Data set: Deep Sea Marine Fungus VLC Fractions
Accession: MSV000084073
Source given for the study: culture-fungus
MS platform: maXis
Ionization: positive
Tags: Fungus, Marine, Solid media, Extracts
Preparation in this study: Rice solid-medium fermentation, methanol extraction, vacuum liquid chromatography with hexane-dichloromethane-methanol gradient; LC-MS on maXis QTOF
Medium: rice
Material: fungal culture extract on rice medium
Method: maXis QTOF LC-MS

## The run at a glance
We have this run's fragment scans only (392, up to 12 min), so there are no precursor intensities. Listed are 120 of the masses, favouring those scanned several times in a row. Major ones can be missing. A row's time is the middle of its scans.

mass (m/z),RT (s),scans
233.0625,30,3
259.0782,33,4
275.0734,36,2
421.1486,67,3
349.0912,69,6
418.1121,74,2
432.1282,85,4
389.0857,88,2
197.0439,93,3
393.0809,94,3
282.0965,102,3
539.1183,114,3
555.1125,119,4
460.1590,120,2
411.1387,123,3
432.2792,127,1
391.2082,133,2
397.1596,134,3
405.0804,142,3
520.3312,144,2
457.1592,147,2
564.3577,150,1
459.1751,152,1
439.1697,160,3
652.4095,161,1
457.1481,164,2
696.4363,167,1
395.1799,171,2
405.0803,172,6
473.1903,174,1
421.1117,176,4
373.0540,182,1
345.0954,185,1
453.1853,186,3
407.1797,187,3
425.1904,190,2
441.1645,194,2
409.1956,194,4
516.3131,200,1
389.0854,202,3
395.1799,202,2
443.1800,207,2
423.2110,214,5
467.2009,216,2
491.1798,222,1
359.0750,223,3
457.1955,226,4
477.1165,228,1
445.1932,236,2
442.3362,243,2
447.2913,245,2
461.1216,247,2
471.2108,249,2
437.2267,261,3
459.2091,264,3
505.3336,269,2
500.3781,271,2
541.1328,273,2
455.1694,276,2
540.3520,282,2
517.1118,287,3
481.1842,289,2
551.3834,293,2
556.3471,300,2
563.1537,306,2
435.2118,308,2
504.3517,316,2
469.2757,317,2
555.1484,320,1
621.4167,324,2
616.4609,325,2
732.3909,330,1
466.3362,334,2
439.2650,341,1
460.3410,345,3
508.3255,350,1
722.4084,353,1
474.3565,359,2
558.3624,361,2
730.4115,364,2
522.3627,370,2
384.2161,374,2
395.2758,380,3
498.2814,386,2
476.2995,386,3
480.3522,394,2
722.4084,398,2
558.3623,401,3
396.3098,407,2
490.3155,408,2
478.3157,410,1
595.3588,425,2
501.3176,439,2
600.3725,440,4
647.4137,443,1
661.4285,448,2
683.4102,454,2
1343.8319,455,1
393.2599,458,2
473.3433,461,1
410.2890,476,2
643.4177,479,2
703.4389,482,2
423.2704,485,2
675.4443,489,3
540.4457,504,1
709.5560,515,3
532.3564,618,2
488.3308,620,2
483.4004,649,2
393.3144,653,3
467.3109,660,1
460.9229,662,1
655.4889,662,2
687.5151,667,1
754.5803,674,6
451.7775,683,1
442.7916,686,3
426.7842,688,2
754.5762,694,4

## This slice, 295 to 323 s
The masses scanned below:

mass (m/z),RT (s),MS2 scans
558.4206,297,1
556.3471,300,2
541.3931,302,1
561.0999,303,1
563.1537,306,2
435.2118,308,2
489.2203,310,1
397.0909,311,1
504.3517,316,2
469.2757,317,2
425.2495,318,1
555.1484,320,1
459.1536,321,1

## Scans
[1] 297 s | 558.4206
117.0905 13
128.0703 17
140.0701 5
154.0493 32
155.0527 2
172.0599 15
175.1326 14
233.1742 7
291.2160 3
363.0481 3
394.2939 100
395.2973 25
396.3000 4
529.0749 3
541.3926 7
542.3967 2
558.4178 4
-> Fragments with one fitting formula: 172.0599 C7H10NO4+, 154.0493 C7H8NO3+, 128.0703 C6H10NO2+, 117.0905 C6H13O2+.

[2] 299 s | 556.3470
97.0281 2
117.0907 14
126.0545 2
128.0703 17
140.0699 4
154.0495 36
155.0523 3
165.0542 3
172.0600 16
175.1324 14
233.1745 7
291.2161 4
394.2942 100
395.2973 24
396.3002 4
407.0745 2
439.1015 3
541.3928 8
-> Tentative composition C29H50NO9+.
Peak assignments:
- 394.2942 = C23H40NO4+
- 233.1745 = C12H25O4+
- 175.1324 = C9H19O3+
- 172.0600 = C7H10NO4+
- 154.0495 = C7H8NO3+
- 140.0699 = C7H10NO2+
- 128.0703 = C6H10NO2+
- 117.0907 = C6H13O2+

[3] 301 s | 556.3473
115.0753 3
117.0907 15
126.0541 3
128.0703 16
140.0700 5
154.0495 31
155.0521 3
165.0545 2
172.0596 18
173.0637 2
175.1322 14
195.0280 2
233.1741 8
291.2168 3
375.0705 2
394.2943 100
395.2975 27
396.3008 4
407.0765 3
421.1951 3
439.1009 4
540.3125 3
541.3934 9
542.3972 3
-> Tentative composition C29H50NO9+.
Peak assignments:
- 394.2943 = C23H40NO4+
- 233.1741 = C12H25O4+
- 175.1322 = C9H19O3+
- 172.0596 = C7H10NO4+
- 154.0495 = C7H8NO3+
- 140.0700 = C7H10NO2+
- 128.0703 = C6H10NO2+
- 117.0907 = C6H13O2+

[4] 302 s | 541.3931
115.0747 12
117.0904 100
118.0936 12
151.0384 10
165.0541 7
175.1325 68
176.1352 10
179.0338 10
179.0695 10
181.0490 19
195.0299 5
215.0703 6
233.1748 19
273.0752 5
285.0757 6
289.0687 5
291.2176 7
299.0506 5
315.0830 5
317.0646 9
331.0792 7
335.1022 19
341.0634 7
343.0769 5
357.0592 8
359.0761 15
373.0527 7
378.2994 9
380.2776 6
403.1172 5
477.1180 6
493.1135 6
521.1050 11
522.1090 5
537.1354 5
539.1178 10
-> Likely PPG (9), CC(O)COC(C)COC(C)COC(C)COC(C)COC(C)COC(C)COC(C)COC(C)CO (C27H56O10, [M+H]+). Likely class: Organooxygen compounds.
Peak assignments:
- 233.1748 = C12H25O4+
- 179.0695 = C10H11O3+
- 175.1325 = C9H19O3+
- 165.0541 = C9H9O3+
- 151.0384 = C8H7O3+
- 117.0904 = C6H13O2+
- 115.0747 = C6H11O2+
Possible structures for C27H56O10 [M+H]+ (probability):
- PPG (9), CC(O)COC(C)COC(C)COC(C)COC(C)COC(C)COC(C)COC(C)COC(C)CO (85%)
- other (15%)

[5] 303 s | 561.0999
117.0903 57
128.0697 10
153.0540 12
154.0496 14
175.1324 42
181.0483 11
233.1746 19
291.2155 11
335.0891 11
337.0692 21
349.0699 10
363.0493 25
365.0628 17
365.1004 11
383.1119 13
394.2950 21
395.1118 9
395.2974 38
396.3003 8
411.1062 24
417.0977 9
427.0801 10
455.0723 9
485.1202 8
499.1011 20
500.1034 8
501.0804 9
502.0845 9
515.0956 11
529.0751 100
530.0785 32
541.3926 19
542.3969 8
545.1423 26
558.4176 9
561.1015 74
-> Precursor loses CH2O2 to 515.0956. Fragments with one fitting formula: 154.0496 C7H8NO3+, 153.0540 C8H9O3+, 128.0697 C6H10NO2+, 117.0903 C6H13O2+. Ranked ion formulas (unconfirmed): C21H25N2O14S+, score 0.09.

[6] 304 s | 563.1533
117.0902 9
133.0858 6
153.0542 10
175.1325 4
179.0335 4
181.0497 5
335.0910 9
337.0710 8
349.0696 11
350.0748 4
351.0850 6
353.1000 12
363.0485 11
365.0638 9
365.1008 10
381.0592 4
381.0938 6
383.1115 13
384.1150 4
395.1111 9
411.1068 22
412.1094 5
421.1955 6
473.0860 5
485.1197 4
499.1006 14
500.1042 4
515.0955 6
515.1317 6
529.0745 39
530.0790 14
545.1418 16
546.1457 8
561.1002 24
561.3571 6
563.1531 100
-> Precursor loses H2O to 545.1418. Fragments with one fitting formula: 153.0542 C8H9O3+, 133.0858 C6H13O3+, 117.0902 C6H13O2+. Commonly read as 133.0858 (polyethylene glycol unit), though other structures fit.

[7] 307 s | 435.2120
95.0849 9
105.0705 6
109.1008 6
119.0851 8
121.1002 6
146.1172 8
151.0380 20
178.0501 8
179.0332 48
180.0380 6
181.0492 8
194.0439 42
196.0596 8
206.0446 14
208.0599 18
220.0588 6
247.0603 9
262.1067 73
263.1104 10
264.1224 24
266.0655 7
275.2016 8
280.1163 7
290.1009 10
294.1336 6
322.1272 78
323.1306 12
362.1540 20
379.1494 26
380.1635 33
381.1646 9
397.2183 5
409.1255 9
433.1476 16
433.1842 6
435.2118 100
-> Precursor loses C4H8 to 379.1494. Fragments with one fitting formula: 151.0380 C8H7O3+, 146.1172 C7H16NO2+, 121.1002 C9H13+, 119.0851 C9H11+, 109.1008 C8H13+, 95.0849 C7H11+. Ranked ion formulas (unconfirmed): C22H31N2O7+, score 0.11.

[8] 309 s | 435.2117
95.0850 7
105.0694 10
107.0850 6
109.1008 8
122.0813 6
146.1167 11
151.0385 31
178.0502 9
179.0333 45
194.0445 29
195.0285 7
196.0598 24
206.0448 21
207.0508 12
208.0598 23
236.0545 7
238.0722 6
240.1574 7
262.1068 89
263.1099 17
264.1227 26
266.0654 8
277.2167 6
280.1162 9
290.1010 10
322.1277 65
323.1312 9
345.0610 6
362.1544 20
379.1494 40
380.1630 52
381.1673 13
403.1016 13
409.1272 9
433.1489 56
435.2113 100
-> Precursor loses C4H8 to 379.1494. Fragments with one fitting formula: 146.1167 C7H16NO2+, 109.1008 C8H13+, 107.0850 C8H11+, 105.0694 C8H9+, 95.0850 C7H11+.

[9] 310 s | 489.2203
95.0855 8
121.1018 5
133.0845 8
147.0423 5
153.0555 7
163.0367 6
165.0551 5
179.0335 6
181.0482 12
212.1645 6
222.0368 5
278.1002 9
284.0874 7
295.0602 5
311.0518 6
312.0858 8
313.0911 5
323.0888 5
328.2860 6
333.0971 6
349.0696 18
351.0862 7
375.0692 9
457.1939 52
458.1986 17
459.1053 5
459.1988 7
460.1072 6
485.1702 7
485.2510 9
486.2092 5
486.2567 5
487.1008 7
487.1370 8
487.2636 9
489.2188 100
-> Precursor loses CH4O to 457.1939. Fragments with one fitting formula: 95.0855 C7H11+.

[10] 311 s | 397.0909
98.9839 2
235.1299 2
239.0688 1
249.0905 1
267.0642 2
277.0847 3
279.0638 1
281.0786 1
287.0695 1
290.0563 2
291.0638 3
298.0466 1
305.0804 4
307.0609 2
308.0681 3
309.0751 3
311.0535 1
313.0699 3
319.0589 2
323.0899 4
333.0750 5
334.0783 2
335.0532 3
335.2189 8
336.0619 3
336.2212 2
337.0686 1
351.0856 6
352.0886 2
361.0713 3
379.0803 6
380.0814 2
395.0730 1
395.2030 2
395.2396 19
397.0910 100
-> Tentative composition C21H17O8+.
Peak assignments:
- 397.0910 = C21H17O8+ (precursor)
- 379.0803 = C21H15O7+ (H2O lost)
- 351.0856 = C20H15O6+ (CH2O2 lost)
- 337.0686 = C19H13O6+ (C2H4O2 lost)
- 336.0619 = C19H12O6+•
- 335.0532 = C19H11O6+ (C2H6O2 lost)
- 333.0750 = C20H13O5+ (CH2O2 + H2O lost)
- 323.0899 = C19H15O5+ (C2H2O3 lost)
- 319.0589 = C19H11O5+ (C2H6O3 lost)
- 313.0699 = C17H13O6+ (C4H4O2 lost)
- 311.0535 = C17H11O6+ (C4H6O2 lost)
- 309.0751 = C18H13O5+ (C3H4O3 lost)
- 305.0804 = C19H13O4+ (C2H4O4 lost)
- 291.0638 = C18H11O4+
- 290.0563 = C18H10O4+•
- 287.0695 = C19H11O3+
- 279.0638 = C17H11O4+
- 277.0847 = C18H13O3+
- 267.0642 = C16H11O4+
- 249.0905 = C17H13O2+
- 239.0688 = C15H11O3+

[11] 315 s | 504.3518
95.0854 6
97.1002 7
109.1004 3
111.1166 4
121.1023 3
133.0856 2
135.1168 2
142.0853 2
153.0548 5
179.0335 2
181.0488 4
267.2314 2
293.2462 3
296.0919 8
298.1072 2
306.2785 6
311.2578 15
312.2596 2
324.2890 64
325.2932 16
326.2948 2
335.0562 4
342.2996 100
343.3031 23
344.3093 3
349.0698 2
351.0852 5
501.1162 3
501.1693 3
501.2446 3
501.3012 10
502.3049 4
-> Precursor loses C6H10O5 to 342.2996, C6H12O6 to 324.2890. Fragments with one fitting formula: 95.0854 C7H11+. Ranked ion formulas (unconfirmed): C26H50NO8+, score 0.50.

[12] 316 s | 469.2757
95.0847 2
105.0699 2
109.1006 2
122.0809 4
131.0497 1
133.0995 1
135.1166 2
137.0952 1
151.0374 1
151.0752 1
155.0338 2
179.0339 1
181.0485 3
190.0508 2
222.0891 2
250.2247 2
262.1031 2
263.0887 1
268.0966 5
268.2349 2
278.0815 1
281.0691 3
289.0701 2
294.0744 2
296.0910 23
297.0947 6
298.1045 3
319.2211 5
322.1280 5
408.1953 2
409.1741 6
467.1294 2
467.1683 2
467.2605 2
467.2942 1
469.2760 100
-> Fragments with one fitting formula: 155.0338 C7H7O4+, 151.0752 C9H11O2+, 137.0952 C9H13O+, 135.1166 C10H15+, 122.0809 C4H12NO3+, 109.1006 C8H13+, 105.0699 C8H9+, 95.0847 C7H11+.

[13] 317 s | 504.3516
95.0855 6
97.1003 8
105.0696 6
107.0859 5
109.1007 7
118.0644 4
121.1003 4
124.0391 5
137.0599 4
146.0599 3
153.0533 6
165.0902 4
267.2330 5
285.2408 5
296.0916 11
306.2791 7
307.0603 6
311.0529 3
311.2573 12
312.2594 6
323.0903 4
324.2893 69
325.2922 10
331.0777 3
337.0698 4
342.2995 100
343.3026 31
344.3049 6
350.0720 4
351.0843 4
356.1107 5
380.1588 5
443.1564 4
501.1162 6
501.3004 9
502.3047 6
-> Precursor loses C6H10O5 to 342.2995, C6H12O6 to 324.2893. Fragments with one fitting formula: 109.1007 C8H13+, 105.0696 C8H9+, 97.1003 C7H13+, 95.0855 C7H11+.

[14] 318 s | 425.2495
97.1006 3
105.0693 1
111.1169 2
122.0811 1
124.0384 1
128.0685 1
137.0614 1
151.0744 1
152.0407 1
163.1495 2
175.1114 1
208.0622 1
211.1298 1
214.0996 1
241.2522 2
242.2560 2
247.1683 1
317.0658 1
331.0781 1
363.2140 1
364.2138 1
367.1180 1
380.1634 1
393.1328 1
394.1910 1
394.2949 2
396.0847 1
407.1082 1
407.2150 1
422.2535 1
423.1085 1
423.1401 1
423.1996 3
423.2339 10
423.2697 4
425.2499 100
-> Fragments with one fitting formula: 124.0384 C6H6NO2+, 122.0811 C4H12NO3+, 111.1169 C8H15+, 105.0693 C8H9+, 97.1006 C7H13+.

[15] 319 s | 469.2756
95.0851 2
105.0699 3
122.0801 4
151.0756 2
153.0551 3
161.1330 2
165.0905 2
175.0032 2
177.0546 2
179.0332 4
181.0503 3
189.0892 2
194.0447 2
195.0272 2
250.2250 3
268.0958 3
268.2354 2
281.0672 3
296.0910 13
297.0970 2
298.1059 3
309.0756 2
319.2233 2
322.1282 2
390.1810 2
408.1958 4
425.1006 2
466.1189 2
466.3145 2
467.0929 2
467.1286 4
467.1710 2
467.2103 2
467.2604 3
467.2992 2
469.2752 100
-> Tentative composition C21H37N6O6+. This spectrum alone may not be enough to confirm it.

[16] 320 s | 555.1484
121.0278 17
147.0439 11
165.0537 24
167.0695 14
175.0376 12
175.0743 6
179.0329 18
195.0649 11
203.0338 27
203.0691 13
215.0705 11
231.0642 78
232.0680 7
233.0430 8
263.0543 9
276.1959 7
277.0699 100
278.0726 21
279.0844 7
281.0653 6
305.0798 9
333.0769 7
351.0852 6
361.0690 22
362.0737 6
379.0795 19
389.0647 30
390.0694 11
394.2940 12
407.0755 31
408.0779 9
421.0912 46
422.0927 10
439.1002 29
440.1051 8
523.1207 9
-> Tentative composition C28H27O12+.
Peak assignments:
- 523.1207 = C27H23O11+ (CH4O lost)
- 439.1002 = C23H19O9+
- 421.0912 = C23H17O8+
- 407.0755 = C22H15O8+
- 389.0647 = C22H13O7+
- 379.0795 = C21H15O7+
- 361.0690 = C21H13O6+
- 351.0852 = C20H15O6+
- 305.0798 = C19H13O4+
- 281.0653 = C13H13O7+
- 279.0844 = C14H15O6+
- 277.0699 = C14H13O6+
- 263.0543 = C13H11O6+
- 233.0430 = C12H9O5+
- 231.0642 = C13H11O4+
- 215.0705 = C13H11O3+
- 203.0691 = C12H11O3+
- 203.0338 = C11H7O4+
- 195.0649 = C10H11O4+
- 175.0743 = C11H11O2+
- 175.0376 = C10H7O3+
- 167.0695 = C9H11O3+
- 165.0537 = C9H9O3+
- 147.0439 = C9H7O2+
- 121.0278 = C7H5O2+

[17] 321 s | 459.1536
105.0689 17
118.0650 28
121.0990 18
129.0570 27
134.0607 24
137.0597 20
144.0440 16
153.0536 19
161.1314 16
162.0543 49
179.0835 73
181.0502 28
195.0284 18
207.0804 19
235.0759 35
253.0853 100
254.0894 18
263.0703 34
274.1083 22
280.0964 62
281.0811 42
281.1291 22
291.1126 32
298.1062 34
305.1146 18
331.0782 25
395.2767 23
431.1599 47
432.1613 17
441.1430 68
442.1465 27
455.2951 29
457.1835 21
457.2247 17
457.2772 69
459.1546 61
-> Tentative composition C26H23N2O6+.
Peak assignments:
- 459.1546 = C26H23N2O6+ (precursor)
- 441.1430 = C26H21N2O5+ (H2O lost)
- 431.1599 = C25H23N2O5+ (CO lost)
- 298.1062 = C17H16NO4+
- 291.1126 = C18H15N2O2+
- 280.0964 = C17H14NO3+
- 274.1083 = C18H14N2O+•
- 263.0703 = C17H11O3+
- 253.0853 = C16H13O3+
- 207.0804 = C15H11O+
- 195.0284 = C9H7O5+
- 162.0543 = C9H8NO2+
- 153.0536 = C8H9O3+
- 144.0440 = C9H6NO+
- 137.0597 = C8H9O2+
- 129.0570 = C9H7N+•
- 118.0650 = C8H8N+
- 105.0689 = C8H9+
Possible structures for C26H22N2O6 [M+H]+ (probability):
- O=C(O)CN1C(=O)C(NC(=O)OCC2c3ccccc3-c3ccccc32)COc2ccccc21 (13%)
- CN1C(=O)C(NC(=O)OCC2c3ccccc3-c3ccccc32)COc2ccc(C(=O)O)cc21 (6%)
- CN1C(=O)C(NC(=O)OCC2c3ccccc3-c3ccccc32)COc2cc(C(=O)O)ccc21 (4%)
- NC1C(=O)N(CC(=O)O)c2ccccc2OC1C(=O)OCC1c2ccccc2-c2ccccc21 (3%)
- other (74%)

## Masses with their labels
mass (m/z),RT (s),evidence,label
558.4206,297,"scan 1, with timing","probably [M+NH4]+ of the molecule that gives 541.3931 (likely PPG (9)), usually a lab contaminant"
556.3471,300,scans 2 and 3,tentatively C29H50NO9+
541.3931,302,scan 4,"likely PPG (9), C27H56O10 [M+H]+, usually a lab contaminant"
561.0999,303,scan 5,not assigned
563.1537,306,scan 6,not assigned
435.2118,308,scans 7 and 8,not assigned
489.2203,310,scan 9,not assigned
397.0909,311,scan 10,tentatively C21H17O8+
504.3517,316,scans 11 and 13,not assigned
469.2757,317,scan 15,tentatively C21H37N6O6+
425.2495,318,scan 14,not assigned
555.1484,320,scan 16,tentatively C28H27O12+
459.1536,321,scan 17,tentatively C26H23N2O6+

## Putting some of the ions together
- At 302 s, 2 masses probably come from one molecule, likely PPG (9) (C27H56O10), usually a lab contaminant: 541.3931 [M+H]+ and 558.4206 [M+NH4]+.